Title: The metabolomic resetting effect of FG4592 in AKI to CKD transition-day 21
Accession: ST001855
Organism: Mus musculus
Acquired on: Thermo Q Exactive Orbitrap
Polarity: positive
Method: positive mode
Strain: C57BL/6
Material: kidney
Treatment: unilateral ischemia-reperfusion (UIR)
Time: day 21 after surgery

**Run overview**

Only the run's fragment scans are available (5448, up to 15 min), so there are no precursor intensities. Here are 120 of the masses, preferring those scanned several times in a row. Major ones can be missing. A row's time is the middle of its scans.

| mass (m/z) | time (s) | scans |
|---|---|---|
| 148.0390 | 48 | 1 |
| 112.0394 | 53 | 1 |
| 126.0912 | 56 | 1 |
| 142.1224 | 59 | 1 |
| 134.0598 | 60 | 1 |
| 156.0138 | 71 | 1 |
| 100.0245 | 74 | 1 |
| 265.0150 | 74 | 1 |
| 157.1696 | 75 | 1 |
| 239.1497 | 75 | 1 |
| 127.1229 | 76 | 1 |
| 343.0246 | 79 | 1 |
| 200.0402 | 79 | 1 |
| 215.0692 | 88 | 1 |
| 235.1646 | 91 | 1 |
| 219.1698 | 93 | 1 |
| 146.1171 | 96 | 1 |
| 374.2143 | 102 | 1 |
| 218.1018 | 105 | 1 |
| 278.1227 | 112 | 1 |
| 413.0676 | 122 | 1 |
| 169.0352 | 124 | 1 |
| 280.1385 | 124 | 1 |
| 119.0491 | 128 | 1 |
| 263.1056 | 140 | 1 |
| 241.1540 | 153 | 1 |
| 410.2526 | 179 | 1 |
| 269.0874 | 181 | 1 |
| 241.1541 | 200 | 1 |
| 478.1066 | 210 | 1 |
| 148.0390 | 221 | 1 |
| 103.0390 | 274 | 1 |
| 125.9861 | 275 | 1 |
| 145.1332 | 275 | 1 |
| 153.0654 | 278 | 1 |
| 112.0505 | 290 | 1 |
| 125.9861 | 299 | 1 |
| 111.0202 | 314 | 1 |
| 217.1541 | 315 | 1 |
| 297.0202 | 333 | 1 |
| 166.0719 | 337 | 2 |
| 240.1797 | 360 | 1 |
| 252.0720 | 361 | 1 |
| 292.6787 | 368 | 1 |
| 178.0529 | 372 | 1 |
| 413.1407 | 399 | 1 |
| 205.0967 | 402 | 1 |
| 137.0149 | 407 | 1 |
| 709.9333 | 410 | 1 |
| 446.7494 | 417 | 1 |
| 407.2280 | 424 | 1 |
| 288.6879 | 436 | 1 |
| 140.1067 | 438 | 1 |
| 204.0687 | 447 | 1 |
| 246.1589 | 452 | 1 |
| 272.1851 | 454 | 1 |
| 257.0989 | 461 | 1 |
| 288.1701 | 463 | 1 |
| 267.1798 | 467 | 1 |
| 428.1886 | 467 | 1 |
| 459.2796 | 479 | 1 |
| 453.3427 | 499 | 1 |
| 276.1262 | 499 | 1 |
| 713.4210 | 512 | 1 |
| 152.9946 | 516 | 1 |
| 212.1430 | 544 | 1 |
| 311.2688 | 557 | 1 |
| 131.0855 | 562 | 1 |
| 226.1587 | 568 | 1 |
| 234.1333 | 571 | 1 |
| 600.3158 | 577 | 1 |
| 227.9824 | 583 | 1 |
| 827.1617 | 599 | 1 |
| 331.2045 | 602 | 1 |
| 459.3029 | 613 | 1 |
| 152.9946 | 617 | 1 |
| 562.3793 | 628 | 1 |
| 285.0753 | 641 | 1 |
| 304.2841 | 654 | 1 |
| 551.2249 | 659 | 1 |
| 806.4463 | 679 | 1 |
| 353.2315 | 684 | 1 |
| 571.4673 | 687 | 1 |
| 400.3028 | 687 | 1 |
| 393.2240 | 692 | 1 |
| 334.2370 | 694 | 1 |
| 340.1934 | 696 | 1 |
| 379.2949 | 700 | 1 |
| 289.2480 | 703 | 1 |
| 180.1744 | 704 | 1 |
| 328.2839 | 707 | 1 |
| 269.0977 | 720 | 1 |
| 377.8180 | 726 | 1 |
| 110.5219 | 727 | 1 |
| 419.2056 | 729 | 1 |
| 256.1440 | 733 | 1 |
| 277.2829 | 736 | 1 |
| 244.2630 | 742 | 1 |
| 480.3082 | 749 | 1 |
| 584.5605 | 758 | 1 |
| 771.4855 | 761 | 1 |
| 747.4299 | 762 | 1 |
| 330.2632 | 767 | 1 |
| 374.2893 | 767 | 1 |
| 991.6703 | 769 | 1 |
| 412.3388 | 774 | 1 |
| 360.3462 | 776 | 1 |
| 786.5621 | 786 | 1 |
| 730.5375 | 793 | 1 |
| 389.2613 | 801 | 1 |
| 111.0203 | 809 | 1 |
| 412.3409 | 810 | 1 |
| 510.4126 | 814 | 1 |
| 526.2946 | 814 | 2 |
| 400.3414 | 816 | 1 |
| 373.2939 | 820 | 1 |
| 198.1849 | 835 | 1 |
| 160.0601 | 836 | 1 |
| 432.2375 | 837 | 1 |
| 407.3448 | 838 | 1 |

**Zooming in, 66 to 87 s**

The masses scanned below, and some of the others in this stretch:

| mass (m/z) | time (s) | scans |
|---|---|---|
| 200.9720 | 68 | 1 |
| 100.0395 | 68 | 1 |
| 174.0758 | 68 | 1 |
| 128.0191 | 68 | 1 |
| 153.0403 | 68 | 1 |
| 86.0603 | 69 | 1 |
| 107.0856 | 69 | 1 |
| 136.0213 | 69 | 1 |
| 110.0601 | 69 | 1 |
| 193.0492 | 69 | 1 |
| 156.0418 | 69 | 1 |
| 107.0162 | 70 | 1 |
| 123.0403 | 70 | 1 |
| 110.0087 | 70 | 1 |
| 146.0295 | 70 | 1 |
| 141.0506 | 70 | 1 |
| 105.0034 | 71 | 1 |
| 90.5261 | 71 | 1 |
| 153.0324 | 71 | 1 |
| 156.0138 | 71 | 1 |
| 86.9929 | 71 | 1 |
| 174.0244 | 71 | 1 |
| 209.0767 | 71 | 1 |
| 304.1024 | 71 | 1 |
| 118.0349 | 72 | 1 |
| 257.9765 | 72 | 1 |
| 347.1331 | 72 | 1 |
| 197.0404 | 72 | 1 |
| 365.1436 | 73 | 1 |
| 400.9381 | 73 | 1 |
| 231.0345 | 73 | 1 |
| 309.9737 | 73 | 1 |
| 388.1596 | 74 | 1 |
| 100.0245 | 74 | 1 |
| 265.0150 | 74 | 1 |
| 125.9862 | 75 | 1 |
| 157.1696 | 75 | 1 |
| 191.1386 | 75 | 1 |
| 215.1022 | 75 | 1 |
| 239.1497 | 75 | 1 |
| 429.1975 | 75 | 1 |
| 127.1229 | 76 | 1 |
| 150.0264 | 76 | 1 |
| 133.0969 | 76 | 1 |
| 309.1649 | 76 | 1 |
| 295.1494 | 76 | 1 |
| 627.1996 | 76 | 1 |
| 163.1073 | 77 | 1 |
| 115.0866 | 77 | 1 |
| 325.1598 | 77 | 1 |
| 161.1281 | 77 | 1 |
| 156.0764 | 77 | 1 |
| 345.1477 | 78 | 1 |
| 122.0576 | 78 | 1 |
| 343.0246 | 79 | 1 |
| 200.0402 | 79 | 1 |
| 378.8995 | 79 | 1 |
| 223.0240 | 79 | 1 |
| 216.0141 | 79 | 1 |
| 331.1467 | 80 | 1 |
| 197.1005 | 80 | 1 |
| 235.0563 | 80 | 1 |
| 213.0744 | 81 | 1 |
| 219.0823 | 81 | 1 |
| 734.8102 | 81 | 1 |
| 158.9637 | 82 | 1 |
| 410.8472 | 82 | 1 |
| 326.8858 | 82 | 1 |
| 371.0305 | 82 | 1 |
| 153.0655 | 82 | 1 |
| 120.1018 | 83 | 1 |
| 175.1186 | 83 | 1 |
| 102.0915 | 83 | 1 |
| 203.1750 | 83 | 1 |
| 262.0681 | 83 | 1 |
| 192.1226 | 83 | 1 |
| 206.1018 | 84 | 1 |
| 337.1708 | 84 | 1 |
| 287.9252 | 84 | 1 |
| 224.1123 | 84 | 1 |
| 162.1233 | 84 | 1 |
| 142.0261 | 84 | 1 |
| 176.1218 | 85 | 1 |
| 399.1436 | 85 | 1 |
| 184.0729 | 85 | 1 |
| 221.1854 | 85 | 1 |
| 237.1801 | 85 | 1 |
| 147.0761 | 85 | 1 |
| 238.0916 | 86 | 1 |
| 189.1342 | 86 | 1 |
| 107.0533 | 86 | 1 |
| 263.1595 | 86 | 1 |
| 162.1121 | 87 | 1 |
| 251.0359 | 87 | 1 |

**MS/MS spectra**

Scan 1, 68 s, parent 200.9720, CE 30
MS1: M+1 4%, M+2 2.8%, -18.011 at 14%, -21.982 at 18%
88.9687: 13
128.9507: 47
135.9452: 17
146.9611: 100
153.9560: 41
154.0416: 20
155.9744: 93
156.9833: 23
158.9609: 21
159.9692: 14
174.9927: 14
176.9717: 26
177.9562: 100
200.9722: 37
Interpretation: Likely inorganic or metal-containing ion. (p = 0.80)

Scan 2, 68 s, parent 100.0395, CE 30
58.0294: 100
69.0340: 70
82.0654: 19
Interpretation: Best ion formula, uncertain: C4H6NO2+. (p = 0.63) The spectrum may be mixed.
Peak formulas, by exact mass:
- 58.0294 C2H4NO+ (loss of C2H2O)

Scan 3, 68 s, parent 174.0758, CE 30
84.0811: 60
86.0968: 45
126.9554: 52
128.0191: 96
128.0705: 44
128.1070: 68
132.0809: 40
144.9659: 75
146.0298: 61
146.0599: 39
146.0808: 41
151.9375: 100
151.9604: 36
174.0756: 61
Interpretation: Ion C7H12NO4+, likely [M+H]+ of C7H11NO4; structure open. The spectrum may be mixed.

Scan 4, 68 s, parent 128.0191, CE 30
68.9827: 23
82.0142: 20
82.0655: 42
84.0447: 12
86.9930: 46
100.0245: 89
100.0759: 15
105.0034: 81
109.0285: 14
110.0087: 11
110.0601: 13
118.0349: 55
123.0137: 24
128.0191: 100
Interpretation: Reads as magnesium adduct ion (MgC3H6NO3+). (p = 0.87) The spectrum may be mixed.

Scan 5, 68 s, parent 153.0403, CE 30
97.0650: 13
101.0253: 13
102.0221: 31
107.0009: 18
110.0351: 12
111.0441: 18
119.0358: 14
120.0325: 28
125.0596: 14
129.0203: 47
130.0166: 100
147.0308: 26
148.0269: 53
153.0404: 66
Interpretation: Best ion formula, uncertain: C5H5N4O2+. This spectrum alone may not be enough to confirm it. Some main peaks are unassigned, so the spectrum may be mixed. The spectrum may be mixed.

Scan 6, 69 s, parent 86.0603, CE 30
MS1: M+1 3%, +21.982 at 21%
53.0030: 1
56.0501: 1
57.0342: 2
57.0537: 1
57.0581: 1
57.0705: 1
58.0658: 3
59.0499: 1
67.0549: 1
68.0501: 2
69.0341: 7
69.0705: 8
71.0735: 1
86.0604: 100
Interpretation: Ion C4H8NO+, likely [M+H]+ of C4H7NO; structure open. (p = 0.93).
Possible structures (probability):
- 2-Pyrrolidinone, OC1=NCCC1 as [M+H]+: 0.12
- gamma-Aminobutyric acid, NCCCC(=O)O as [M+H-H2O]+: 0.04
- something else: 0.84
Peak formulas, by exact mass:
- 56.0501 C3H6N+ (loss of CH2O)
- 57.0342 C3H5O+ (loss of CH3N)
- 58.0658 C3H8N+ (loss of CO)
- 59.0499 C3H7O+ (loss of HCN)
- 68.0501 C4H6N+ (loss of H2O)
- 69.0341 C4H5O+ (loss of NH3)
- 86.0604 C4H8NO+ (precursor)

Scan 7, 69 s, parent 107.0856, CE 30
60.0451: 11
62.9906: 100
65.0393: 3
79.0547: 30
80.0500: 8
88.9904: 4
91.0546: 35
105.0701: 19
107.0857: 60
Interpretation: Ion formula C8H11+; adduct and structure open. The spectrum may be mixed.

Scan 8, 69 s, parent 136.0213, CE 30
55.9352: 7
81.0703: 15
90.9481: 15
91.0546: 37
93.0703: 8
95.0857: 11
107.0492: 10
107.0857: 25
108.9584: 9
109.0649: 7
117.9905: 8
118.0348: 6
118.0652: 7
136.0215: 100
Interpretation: Best ion formula, uncertain: C7H6NS+. This spectrum alone may not be enough to confirm it. The spectrum may be mixed.

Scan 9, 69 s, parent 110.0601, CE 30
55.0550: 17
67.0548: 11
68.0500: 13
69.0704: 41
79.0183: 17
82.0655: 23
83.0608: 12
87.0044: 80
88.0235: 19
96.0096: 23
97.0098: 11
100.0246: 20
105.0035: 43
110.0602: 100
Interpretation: Best ion formula, uncertain: C6H8NO+. This spectrum alone may not be enough to confirm it. Some main peaks are unassigned, so the spectrum may be mixed. The spectrum may be mixed.

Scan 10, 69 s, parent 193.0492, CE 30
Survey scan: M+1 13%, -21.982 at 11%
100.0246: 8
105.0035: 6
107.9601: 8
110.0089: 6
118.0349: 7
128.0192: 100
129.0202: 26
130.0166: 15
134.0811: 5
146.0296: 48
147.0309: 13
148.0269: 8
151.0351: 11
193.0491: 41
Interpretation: Best ion formula, uncertain: C10H9O4+. This spectrum alone may not be enough to confirm it. Some main peaks are unassigned, so the spectrum may be mixed.

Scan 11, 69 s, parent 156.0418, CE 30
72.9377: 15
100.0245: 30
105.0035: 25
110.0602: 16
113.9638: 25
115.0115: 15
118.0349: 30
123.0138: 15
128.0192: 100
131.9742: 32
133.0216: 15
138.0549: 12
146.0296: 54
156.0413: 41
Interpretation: Best ion formula, uncertain: C8H7NNaO+. This ion alone may not settle the call. Some main peaks are unassigned, so the spectrum may be mixed. The spectrum may be mixed.

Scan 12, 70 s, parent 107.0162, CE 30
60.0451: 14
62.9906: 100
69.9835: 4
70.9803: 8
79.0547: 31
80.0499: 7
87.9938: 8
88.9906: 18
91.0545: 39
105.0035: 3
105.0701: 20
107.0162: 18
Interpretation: No confident match or formula. The spectrum may be mixed.

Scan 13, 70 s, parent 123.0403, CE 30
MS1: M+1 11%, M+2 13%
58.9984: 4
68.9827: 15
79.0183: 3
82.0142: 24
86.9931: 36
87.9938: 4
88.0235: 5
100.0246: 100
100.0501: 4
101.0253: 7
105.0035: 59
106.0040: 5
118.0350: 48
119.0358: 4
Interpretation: Reads as magnesium adduct ion (MgC4H7N2O+). (p = 0.85)

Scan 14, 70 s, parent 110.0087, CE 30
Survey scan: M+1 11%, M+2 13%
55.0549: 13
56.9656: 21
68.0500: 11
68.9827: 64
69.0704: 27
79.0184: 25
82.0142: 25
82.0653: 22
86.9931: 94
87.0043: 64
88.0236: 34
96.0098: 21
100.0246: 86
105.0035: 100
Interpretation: Reads as magnesium adduct ion (MgC3H4NO2+). (p = 0.88)

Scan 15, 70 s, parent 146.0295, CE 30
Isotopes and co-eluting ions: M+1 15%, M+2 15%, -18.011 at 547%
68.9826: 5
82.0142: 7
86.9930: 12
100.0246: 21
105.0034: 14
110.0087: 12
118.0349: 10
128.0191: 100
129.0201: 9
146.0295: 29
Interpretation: Reads as magnesium adduct ion (MgC3H8NO4+). (p = 0.95)

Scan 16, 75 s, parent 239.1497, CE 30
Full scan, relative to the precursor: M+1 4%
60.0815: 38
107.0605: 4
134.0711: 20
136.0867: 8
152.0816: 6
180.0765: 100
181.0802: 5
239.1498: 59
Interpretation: Ion formula C11H19N4O2+; adduct and structure open. (p = 0.98). Likely class: Carboxylic acids and derivatives.
Peak formulas, by exact mass:
- 60.0815 C3H10N+ (loss of C8H9N3O2)
- 107.0605 C6H7N2+ (loss of C5H12N2O2)
- 134.0711 C7H8N3+ (loss of C4H11NO2)
- 136.0867 C7H10N3+ (loss of C4H9NO2)
- 152.0816 C7H10N3O+ (loss of C4H9NO)
- 180.0765 C8H10N3O2+ (loss of C3H9N)
- 239.1498 C11H19N4O2+ (precursor)

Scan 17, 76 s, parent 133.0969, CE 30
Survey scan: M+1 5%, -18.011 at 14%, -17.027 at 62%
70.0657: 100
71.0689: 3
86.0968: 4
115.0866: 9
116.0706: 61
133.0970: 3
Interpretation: [M+H]+ of C5H12N2O2, probably Ornithine, NCCCC(N)C(=O)O. (p = 0.83). Likely class: Carboxylic acids and derivatives.
Possible structures for C5H12N2O2 [M+H]+ (probability):
- Ornithine, NCCCC(N)C(=O)O: 0.83
- something else: 0.17
Peak formulas, by exact mass:
- 70.0657 C4H8N+ (loss of CH5NO2)
- 115.0866 C5H11N2O+ (loss of H2O)
- 116.0706 C5H10NO2+ (loss of NH3)
- 133.0970 C5H13N2O2+ (precursor)

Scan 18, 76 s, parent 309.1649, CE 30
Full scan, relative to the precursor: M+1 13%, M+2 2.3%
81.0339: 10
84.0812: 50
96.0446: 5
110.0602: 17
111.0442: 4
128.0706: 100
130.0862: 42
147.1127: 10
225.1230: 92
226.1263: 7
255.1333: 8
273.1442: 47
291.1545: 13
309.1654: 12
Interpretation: fructosyl-lysine, C12H24N2O7, [M+H]+, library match (level 2). SMILES NC(CCCCNCC(=O)C(O)C(O)C(O)CO)C(=O)O. Belongs to Organic acids and derivatives > Carboxylic acids and derivatives.
Peak formulas, by exact mass:
- 81.0339 C5H5O+
- 84.0812 C5H10N+
- 96.0446 C5H6NO+
- 110.0602 C6H8NO+
- 111.0442 C6H7O2+
- 128.0706 C6H10NO2+ (loss of C6H15NO5)
- 130.0862 C6H12NO2+ (*CCCCC(N)C(=O)O)
- 147.1127 C6H15N2O2+ (*NCCCCC(N)C(=O)O)
- 225.1230 C11H17N2O3+
- 273.1442 C12H21N2O5+ (loss of 2 H2O)
- 291.1545 C12H23N2O6+ (loss of H2O)
- 309.1654 C12H25N2O7+ (precursor)

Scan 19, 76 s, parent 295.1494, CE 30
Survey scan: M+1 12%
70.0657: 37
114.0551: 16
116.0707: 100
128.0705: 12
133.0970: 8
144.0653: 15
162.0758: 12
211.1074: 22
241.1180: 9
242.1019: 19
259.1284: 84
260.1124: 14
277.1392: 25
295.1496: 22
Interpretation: Ion C11H23N2O7+, likely [M+H]+ of C11H22N2O7; structure open. (p = 1.00). Likely class: Carboxylic acids and derivatives.
Possible structures for C11H22N2O7 [M+H]+ (probability):
- NCCCC(NCC(=O)C(O)C(O)C(O)CO)C(=O)O: 0.15
- NC(CCCNCC(=O)C(O)C(O)C(O)CO)C(=O)O (in silico): 0.12
- NC(CCCNCC1(O)OCC(O)C(O)C1O)C(=O)O: 0.04
- something else: 0.69
Peak formulas, by exact mass:
- 70.0657 C4H8N+
- 114.0551 C5H8NO2+ (loss of C6H15NO5)
- 116.0707 C5H10NO2+ (loss of C6H13NO5)
- 128.0705 C6H10NO2+ (loss of C5H13NO5)
- 133.0970 C5H13N2O2+ (loss of C6H10O5)
- 144.0653 C6H10NO3+ (loss of C5H13NO4)
- 162.0758 C6H12NO4+ (loss of C5H11NO3)
- 211.1074 C10H15N2O3+
- 241.1180 C11H17N2O4+ (loss of 3 H2O)
- 242.1019 C11H16NO5+ (loss of 2 H2O + NH3)
- 259.1284 C11H19N2O5+ (loss of 2 H2O)
- 260.1124 C11H18NO6+ (loss of H2O + NH3)
- 277.1392 C11H21N2O6+ (loss of H2O)
- 295.1496 C11H23N2O7+ (precursor)

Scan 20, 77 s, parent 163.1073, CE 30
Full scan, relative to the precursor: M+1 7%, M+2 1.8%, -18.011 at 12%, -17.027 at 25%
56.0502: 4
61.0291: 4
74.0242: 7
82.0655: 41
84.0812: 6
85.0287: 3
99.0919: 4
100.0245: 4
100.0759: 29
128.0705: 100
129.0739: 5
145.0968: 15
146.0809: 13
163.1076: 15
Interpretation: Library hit: 5-hydroxylysine; C6H14N2O3; [M+H]+; NCC(O)CCC(N)C(=O)O. Isomers are not excluded.
Peak formulas, by exact mass:
- 56.0502 C3H6N+ (loss of C3H9NO3)
- 74.0242 C2H4NO2+ (loss of C4H11NO)
- 82.0655 C5H8N+
- 84.0812 C5H10N+ (loss of CH5NO3)
- 99.0919 C5H11N2+ (loss of CH2O2 + H2O)
- 100.0759 C5H10NO+ (loss of CH5NO2)
- 128.0705 C6H10NO2+ (loss of H2O + NH3)
- 145.0968 C6H13N2O2+ (loss of H2O)
- 146.0809 C6H12NO3+ (loss of NH3)
- 163.1076 C6H15N2O3+ (precursor)

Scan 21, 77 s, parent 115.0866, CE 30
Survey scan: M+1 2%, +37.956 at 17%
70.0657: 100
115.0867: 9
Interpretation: Appears at about the same time as scan 17, and the two masses fit one molecule, C5H12N2O2, as [M+H]+ there and [M+H-H2O]+ here. So this ion is probably C5H11N2O+.
Possible structures (probability):
- 3-aminopiperidin-2-one, NC1CCCNC1=O as [M+H]+: 0.34
- Ornithine, NCCCC(N)C(=O)O as [M+H-H2O]+: 0.28
- prolinamide, NC(=O)C1CCCN1 as [M+H]+: 0.07
- something else: 0.31
Peak formulas, by exact mass:
- 70.0657 C4H8N+ (loss of CH3NO)
- 115.0867 C5H11N2O+ (precursor)

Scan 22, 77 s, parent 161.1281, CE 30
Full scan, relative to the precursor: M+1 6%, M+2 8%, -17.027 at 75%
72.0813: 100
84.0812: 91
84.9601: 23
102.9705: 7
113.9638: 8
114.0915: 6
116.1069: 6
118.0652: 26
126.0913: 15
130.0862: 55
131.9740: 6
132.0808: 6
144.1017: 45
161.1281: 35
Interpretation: Ion formula C7H17N2O2+; adduct and structure open. (p = 1.00). Likely class: Carboxylic acids and derivatives.
Peak formulas, by exact mass:
- 72.0813 C4H10N+ (loss of C3H7NO2)
- 84.0812 C5H10N+ (loss of C2H7NO2)
- 114.0915 C6H12NO+ (loss of CH5NO)
- 116.1069 C6H14NO+ (loss of CH3NO)
- 126.0913 C7H12NO+ (loss of H2O + NH3)
- 130.0862 C6H12NO2+ (loss of CH5N)
- 144.1017 C7H14NO2+ (loss of NH3)
- 161.1281 C7H17N2O2+ (precursor)

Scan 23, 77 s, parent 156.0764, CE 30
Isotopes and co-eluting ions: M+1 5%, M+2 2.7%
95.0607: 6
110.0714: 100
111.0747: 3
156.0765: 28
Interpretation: C6H9N3O2, seen as [M+H]+; assigned to histidine, NC(Cc1c[nH]cn1)C(=O)O. (p = 0.90). Likely class: Carboxylic acids and derivatives.
Possible structures for C6H9N3O2 [M+H]+ (probability):
- histidine, NC(Cc1c[nH]cn1)C(=O)O: 0.90
- something else: 0.10
Peak formulas, by exact mass:
- 95.0607 C5H7N2+ (loss of CH3NO2)
- 110.0714 C5H8N3+ histidine immonium
- 156.0765 C6H10N3O2+ (precursor)

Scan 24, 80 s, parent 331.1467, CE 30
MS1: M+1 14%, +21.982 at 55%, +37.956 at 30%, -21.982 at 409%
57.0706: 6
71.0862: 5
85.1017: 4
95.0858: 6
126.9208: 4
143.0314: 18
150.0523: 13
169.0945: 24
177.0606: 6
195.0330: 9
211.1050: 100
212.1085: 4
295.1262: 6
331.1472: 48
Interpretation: Appears at about the same time as scan 18, and the two masses fit one molecule, C12H24N2O7, as [M+H]+ there and [M+Na]+ here. So this ion is probably C12H24N2NaO7+.
Possible structures for C12H24N2O7 [M+Na]+ (probability):
- NC(CCCCNC(C=O)C(O)C(O)C(O)CO)C(=O)O: 0.16
- NC(CCCCNC1OC(CO)C(O)C(O)C1O)C(=O)O: 0.08
- NCCCCC(NC(C=O)C(O)C(O)C(O)CO)C(=O)O (in silico): 0.05
- Glucoselysine, NC(CCCCNC1C(O)OC(CO)C(O)C1O)C(=O)O: 0.03
- something else: 0.68
Peak formulas, by exact mass:
- 57.0706 C4H9+
- 71.0862 C5H11+
- 95.0858 C7H11+
- 143.0314 C4H8NaO4+ (loss of C8H16N2O3)
- 150.0523 C6H9NNaO2+ (loss of C6H15NO5)
- 169.0945 C6H14N2NaO2+ (loss of C6H10O5)
- 211.1050 C8H16N2NaO3+ (loss of C4H8O4)
- 331.1472 C12H24N2NaO7+ (precursor)

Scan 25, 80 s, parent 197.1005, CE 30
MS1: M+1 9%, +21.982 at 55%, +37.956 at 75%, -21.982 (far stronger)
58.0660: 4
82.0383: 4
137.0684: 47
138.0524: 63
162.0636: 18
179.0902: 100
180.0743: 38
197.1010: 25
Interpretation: Arginine, C6H14N4O2, [M+Na]+, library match (level 2). SMILES N=C(N)NCCCC(N)C(=O)O Isomers are not excluded. Belongs to Organic acids and derivatives / Carboxylic acids and derivatives.
Peak formulas, by exact mass:
- 137.0684 C5H10N2NaO+ (loss of CH4N2O)
- 138.0524 C5H9NNaO2+ (loss of CH5N3)
- 179.0902 C6H12N4NaO+ (loss of H2O)
- 180.0743 C6H11N3NaO2+ (loss of NH3)
- 197.1010 C6H14N4NaO2+ (precursor)

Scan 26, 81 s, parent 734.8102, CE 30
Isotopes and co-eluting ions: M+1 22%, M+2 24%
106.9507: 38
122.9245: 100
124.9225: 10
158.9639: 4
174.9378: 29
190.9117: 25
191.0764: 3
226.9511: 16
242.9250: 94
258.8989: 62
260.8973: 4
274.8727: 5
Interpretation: Reads as salt cluster ion (C10O10F15Na4K2+). (p = 0.88)

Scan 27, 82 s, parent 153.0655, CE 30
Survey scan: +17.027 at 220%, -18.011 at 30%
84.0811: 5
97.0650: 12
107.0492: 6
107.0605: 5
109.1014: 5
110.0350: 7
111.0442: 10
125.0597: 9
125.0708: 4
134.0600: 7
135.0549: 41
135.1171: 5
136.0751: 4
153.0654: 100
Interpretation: Ion formula C7H9N2O2+; adduct and structure open. (p = 0.99).
Peak formulas, by exact mass:
- 97.0650 C6H9O+ (loss of CN2O)
- 107.0605 C6H7N2+ (loss of CH2O2)
- 111.0442 C6H7O2+ (loss of CH2N2)
- 125.0708 C6H9N2O+ (loss of CO)
- 135.0549 C7H7N2O+ (loss of H2O)
- 153.0654 C7H9N2O2+ (precursor)

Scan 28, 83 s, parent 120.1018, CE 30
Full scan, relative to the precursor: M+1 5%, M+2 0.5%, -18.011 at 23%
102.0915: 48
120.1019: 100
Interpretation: Ion formula C5H14NO2+; adduct and structure open. (p = 1.00). Likely class: Organonitrogen compounds.
Peak formulas, by exact mass:
- 102.0915 C5H12NO+ (loss of H2O)
- 120.1019 C5H14NO2+ (precursor)

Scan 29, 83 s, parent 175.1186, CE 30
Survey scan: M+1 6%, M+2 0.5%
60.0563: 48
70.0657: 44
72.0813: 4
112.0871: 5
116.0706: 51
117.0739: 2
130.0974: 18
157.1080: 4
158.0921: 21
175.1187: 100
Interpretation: Comes out with scan 25, and the two masses fit one molecule, C6H14N4O2, as [M+Na]+ there and [M+H]+ here. [M+H]+, C6H14N4O2, N=C(N)NCCCC(N)C(=O)O, Arginine [level 2] Isomers are not excluded. Compound class: Organic acids and derivatives > Carboxylic acids and derivatives.
Peak formulas, by exact mass:
- 70.0657 C4H8N+ (loss of C2H7N3O2)
- 72.0813 C4H10N+ (loss of C2H5N3O2)
- 112.0871 C5H10N3+ (loss of CH5NO2)
- 116.0706 C5H10NO2+ (*CCCC(N)C(=O)O)
- 130.0974 C5H12N3O+ (loss of CH3NO)
- 157.1080 C6H13N4O+ (loss of H2O)
- 158.0921 C6H12N3O2+ (loss of NH3)
- 175.1187 C6H15N4O2+ (precursor)

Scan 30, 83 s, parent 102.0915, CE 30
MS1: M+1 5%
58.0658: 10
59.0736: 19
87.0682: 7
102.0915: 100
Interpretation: Ion formula C5H12NO+; adduct and structure open. (p = 0.97). Likely class: Organonitrogen compounds.
Peak formulas, by exact mass:
- 58.0658 C3H8N+ (loss of C2H4O)
- 102.0915 C5H12NO+ (precursor)

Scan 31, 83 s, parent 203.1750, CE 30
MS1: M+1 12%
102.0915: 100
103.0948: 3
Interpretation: Ion formula C10H23N2O2+; adduct and structure open. (p = 1.00).
Peak formulas, by exact mass:
- 102.0915 C5H12NO+ (loss of C5H11NO)

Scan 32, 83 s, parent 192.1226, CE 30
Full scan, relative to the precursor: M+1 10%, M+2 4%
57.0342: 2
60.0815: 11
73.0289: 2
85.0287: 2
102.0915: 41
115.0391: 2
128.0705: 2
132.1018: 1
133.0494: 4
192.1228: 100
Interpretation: Ion formula C8H18NO4+; adduct and structure open. (p = 1.00).
Peak formulas, by exact mass:
- 57.0342 C3H5O+ (loss of C5H13NO3)
- 60.0815 C3H10N+ (loss of C5H8O4)
- 73.0289 C3H5O2+ (loss of C5H13NO2)
- 102.0915 C5H12NO+ (loss of C3H6O3)
- 115.0391 C5H7O3+
- 128.0705 C6H10NO2+
- 133.0494 C5H9O4+ (loss of C3H9N)
- 192.1228 C8H18NO4+ (precursor)

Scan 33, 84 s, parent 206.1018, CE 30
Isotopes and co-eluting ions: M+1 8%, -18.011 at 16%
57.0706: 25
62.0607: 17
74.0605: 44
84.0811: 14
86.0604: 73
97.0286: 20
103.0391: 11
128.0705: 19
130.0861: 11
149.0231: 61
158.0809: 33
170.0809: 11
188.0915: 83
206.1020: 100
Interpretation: Ion formula C8H16NO5+; adduct and structure open. (p = 0.99).
Peak formulas, by exact mass:
- 57.0706 C4H9+ (loss of C4H7NO5)
- 62.0607 C2H8NO+ (loss of C6H8O4)
- 74.0605 C3H8NO+ (loss of C5H8O4)
- 84.0811 C5H10N+ (loss of C3H6O5)
- 86.0604 C4H8NO+ (loss of C4H8O4)
- 97.0286 C5H5O2+
- 103.0391 C4H7O3+ (loss of C4H9NO2)
- 128.0705 C6H10NO2+ (loss of C2H6O3)
- 130.0861 C6H12NO2+ (loss of C2H4O3)
- 158.0809 C7H12NO3+ (loss of CH4O2)
- 170.0809 C8H12NO3+ (loss of 2 H2O)
- 188.0915 C8H14NO4+ (loss of H2O)
- 206.1020 C8H16NO5+ (precursor)

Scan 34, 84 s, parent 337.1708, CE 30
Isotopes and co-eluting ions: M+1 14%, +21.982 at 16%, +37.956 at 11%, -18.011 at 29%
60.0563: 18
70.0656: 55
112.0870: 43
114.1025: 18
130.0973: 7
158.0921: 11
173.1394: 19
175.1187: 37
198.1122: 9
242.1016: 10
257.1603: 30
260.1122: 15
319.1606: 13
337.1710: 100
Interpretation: Ion C12H25N4O7+, likely [M+H]+ of C12H24N4O7; structure open. (p = 1.00).
Possible structures for C12H24N4O7 [M+H]+ (probability):
- N2-Fructopyranosylarginine, N=C(N)NCCCC(NCC1(O)OCC(O)C(O)C1O)C(=O)O: 0.22
- NC(N)=NCCCC(NCC(=O)C(O)C(O)C(O)CO)C(=O)O: 0.09
- NC(N)=NCCCC(NC1C(O)OC(CO)C(O)C1O)C(=O)O: 0.05
- something else: 0.64
Peak formulas, by exact mass:
- 70.0656 C4H8N+
- 112.0870 C5H10N3+
- 114.1025 C5H12N3+
- 130.0973 C5H12N3O+
- 158.0921 C6H12N3O2+ (loss of C6H13NO5)
- 173.1394 C7H17N4O+ (loss of C5H8O6)
- 175.1187 C6H15N4O2+ (loss of C6H10O5)
- 198.1122 C10H16NO3+ (loss of C2H9N3O4)
- 242.1016 C9H14N4O4+•
- 257.1603 C11H21N4O3+ (loss of CH4O4)
- 260.1122 C9H16N4O5+•
- 319.1606 C12H23N4O6+ (loss of H2O)
- 337.1710 C12H25N4O7+ (precursor)

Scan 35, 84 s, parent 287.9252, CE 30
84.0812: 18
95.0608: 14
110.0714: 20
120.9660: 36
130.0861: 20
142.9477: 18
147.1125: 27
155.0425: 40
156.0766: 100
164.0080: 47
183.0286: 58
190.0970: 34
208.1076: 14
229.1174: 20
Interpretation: Small ions: 84.0812 C5H10N+.

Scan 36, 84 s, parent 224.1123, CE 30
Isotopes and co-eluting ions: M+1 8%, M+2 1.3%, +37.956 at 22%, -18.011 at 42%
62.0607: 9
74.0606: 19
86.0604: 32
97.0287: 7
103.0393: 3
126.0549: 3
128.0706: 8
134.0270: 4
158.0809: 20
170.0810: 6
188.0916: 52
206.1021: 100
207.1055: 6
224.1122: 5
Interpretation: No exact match. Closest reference: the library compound, CC(NC(C=O)C(O)C(O)C(O)CO)C(O)O ([M+H]+ 254.1234), shifted by -30.0106 (-CH2O). 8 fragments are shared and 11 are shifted. Likely C8H17NO6, observed as [M+H]+.
Peak formulas, by exact mass:
- 62.0607 C2H8NO+ (loss of C6H10O5)
- 74.0606 C3H8NO+ (loss of C5H10O5)
- 86.0604 C4H8NO+ (loss of C4H10O5)
- 97.0287 C5H5O2+
- 103.0393 C4H7O3+ (loss of C4H11NO3)
- 126.0549 C6H8NO2+
- 128.0706 C6H10NO2+
- 158.0809 C7H12NO3+
- 170.0810 C8H12NO3+ (loss of 3 H2O)
- 188.0916 C8H14NO4+ (loss of 2 H2O)
- 206.1021 C8H16NO5+ (loss of H2O)
- 224.1122 C8H18NO6+ (precursor)

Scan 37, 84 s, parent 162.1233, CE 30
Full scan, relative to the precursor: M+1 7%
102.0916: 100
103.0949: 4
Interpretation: Ion formula C6H16N3O2+; adduct and structure open. (p = 0.99).
Peak formulas, by exact mass:
- 102.0916 C5H12NO+ (loss of CH4N2O)

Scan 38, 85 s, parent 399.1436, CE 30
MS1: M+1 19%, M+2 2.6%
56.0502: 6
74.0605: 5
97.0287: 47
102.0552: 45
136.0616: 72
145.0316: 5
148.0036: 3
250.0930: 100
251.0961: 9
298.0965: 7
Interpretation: S-adenosyl-L-methionine, C15H22N6O5S, [M+H]+, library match (level 2). SMILES C[S+](CCC(N)C(=O)[O-])CC1OC(n2cnc3c(N)ncnc32)C(O)C1O. Belongs to 5-deoxyribonucleosides.
Peak formulas, by exact mass:
- 56.0502 C3H6N+
- 74.0605 C3H8NO+
- 97.0287 C5H5O2+
- 102.0552 C4H8NO2+
- 145.0316 C6H9O2S+
- 250.0930 C10H12N5O3+ (*CC1OC(n2cnc3c(N)ncnc32)C(O)C1O)
- 298.0965 C11H16N5O3S+ (loss of C4H7NO2)

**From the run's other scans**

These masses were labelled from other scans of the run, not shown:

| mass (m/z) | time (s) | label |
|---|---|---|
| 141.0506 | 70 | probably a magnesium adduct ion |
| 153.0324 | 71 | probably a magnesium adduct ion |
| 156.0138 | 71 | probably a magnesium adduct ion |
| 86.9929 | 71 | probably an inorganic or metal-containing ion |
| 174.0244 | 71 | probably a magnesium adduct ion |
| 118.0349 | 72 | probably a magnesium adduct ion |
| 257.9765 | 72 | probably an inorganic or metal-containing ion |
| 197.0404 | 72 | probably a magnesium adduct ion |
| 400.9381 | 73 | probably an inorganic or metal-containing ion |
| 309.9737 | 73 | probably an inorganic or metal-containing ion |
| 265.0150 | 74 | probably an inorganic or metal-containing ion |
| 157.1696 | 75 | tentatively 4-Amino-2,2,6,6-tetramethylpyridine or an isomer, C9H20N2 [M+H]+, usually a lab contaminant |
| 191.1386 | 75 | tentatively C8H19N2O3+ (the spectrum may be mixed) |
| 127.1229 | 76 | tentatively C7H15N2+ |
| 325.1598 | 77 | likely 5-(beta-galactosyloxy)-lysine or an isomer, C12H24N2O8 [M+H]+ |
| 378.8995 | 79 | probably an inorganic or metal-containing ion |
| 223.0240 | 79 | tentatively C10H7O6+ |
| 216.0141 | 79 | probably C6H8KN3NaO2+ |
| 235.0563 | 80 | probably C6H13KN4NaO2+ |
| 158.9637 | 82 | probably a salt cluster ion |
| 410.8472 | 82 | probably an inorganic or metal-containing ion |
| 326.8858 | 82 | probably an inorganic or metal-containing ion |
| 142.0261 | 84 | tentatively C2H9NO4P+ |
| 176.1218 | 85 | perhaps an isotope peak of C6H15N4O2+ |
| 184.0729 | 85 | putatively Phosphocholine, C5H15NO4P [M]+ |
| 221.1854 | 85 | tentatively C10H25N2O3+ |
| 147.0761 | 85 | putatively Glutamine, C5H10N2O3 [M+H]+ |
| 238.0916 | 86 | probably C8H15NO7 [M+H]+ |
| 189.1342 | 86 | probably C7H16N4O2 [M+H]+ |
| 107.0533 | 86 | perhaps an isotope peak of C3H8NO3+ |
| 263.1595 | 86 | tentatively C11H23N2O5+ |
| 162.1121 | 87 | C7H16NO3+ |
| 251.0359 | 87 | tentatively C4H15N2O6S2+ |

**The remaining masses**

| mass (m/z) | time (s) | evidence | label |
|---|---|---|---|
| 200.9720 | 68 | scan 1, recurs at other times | probably an inorganic or metal-containing ion (perhaps background, or a peak's tail) |
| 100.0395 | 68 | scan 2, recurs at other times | tentatively C4H6NO2+ (the spectrum may be mixed) (perhaps background, or a peak's tail) |
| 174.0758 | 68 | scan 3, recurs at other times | probably C7H11NO4 [M+H]+ (the spectrum may be mixed) (perhaps background, or a peak's tail) |
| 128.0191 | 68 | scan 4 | probably a magnesium adduct ion |
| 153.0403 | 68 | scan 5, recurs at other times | tentatively C5H5N4O2+ (the spectrum may be mixed) (perhaps background, or a peak's tail) |
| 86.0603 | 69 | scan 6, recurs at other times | probably C4H7NO [M+H]+ (perhaps background, or a peak's tail) |
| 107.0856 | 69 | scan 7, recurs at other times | probably C8H11+ (the spectrum may be mixed) (perhaps background, or a peak's tail) |
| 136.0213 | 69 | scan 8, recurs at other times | tentatively C7H6NS+ (the spectrum may be mixed) (perhaps background, or a peak's tail) |
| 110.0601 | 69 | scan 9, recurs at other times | tentatively C6H8NO+ (the spectrum may be mixed) (perhaps background, or a peak's tail) |
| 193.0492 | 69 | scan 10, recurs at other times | tentatively C10H9O4+ (the spectrum may be mixed) (perhaps background, or a peak's tail) |
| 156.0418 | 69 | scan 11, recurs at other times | tentatively C8H7NNaO+ (the spectrum may be mixed) (perhaps background, or a peak's tail) |
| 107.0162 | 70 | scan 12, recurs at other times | not assigned (perhaps background, or a peak's tail) |
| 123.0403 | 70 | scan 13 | probably a magnesium adduct ion |
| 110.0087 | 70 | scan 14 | probably a magnesium adduct ion |
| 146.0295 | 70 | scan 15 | probably a magnesium adduct ion |
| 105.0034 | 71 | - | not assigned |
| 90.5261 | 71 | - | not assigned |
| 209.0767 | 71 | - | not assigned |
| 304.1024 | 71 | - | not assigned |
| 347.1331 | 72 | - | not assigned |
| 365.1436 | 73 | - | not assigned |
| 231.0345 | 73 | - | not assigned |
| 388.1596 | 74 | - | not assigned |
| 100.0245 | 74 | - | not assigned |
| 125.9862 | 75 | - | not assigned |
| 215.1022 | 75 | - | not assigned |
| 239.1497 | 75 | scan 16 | C11H19N4O2+ |
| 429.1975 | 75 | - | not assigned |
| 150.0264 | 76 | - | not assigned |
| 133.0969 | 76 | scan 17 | likely Ornithine, C5H12N2O2 [M+H]+ |
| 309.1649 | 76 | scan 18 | putatively fructosyl-lysine, C12H24N2O7 [M+H]+ |
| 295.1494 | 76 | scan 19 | probably C11H22N2O7 [M+H]+ |
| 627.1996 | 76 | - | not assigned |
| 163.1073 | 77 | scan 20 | putatively 5-hydroxylysine, C6H14N2O3 [M+H]+ |
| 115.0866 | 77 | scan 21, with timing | probably [M+H-H2O]+ of the molecule that gives 133.0969 (likely Ornithine) |
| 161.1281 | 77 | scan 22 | C7H17N2O2+ |
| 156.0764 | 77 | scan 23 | histidine, C6H9N3O2 [M+H]+ |
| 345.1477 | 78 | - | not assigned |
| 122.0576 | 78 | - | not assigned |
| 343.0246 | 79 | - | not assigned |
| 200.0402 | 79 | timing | probably [M+2Na-H]+ of the molecule that gives 156.0764 (histidine) |
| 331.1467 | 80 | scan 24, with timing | probably [M+Na]+ of the molecule that gives 309.1649 (putatively fructosyl-lysine) |
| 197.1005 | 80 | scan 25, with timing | probably [M+Na]+ of the molecule that gives 175.1186 (putatively Arginine) |
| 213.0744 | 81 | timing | probably [M+K]+ of the molecule that gives 175.1186 (putatively Arginine) |
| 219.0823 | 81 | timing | probably [M+2Na-H]+ of the molecule that gives 175.1186 (putatively Arginine) |
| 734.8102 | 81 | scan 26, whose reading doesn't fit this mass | not assigned |
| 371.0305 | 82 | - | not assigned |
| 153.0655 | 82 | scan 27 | C7H9N2O2+ |
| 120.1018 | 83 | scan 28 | C5H14NO2+ |
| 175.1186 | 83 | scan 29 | putatively Arginine, C6H14N4O2 [M+H]+ |
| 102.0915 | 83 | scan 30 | C5H12NO+ |
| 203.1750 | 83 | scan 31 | C10H23N2O2+ |
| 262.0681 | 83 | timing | probably [M+K]+ of the molecule that gives 224.1123 (C8H17NO6) |
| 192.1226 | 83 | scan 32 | C8H18NO4+ |
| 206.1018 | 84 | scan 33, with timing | probably [M+H-H2O]+ of the molecule that gives 224.1123 (C8H17NO6) |
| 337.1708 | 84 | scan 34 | probably C12H24N4O7 [M+H]+ |
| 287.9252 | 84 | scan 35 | not assigned |
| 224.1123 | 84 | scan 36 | probably C8H17NO6 [M+H]+ |
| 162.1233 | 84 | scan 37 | C6H16N3O2+ |
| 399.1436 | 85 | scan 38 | putatively S-adenosyl-L-methionine, C15H22N6O5S [M+H]+ |
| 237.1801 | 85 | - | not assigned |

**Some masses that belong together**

- At 76 s, 2 masses probably come from one molecule, likely Ornithine (C5H12N2O2): 133.0969 [M+H]+ and 115.0866 [M+H-H2O]+.
- At 76 s, 2 masses probably come from one molecule, putatively fructosyl-lysine (C12H24N2O7): 309.1649 [M+H]+ and 331.1467 [M+Na]+.
- At 77 s, 2 masses probably come from one molecule, histidine (C6H9N3O2): 156.0764 [M+H]+ and 200.0402 [M+2Na-H]+.
- At 83 s, 4 masses probably come from one molecule, putatively Arginine (C6H14N4O2): 175.1186 [M+H]+, 197.1005 [M+Na]+, 213.0744 [M+K]+ and 219.0823 [M+2Na-H]+.
- At 84 s, 3 masses probably come from one molecule, C8H17NO6: 224.1123 [M+H]+, 262.0681 [M+K]+ and 206.1018 [M+H-H2O]+.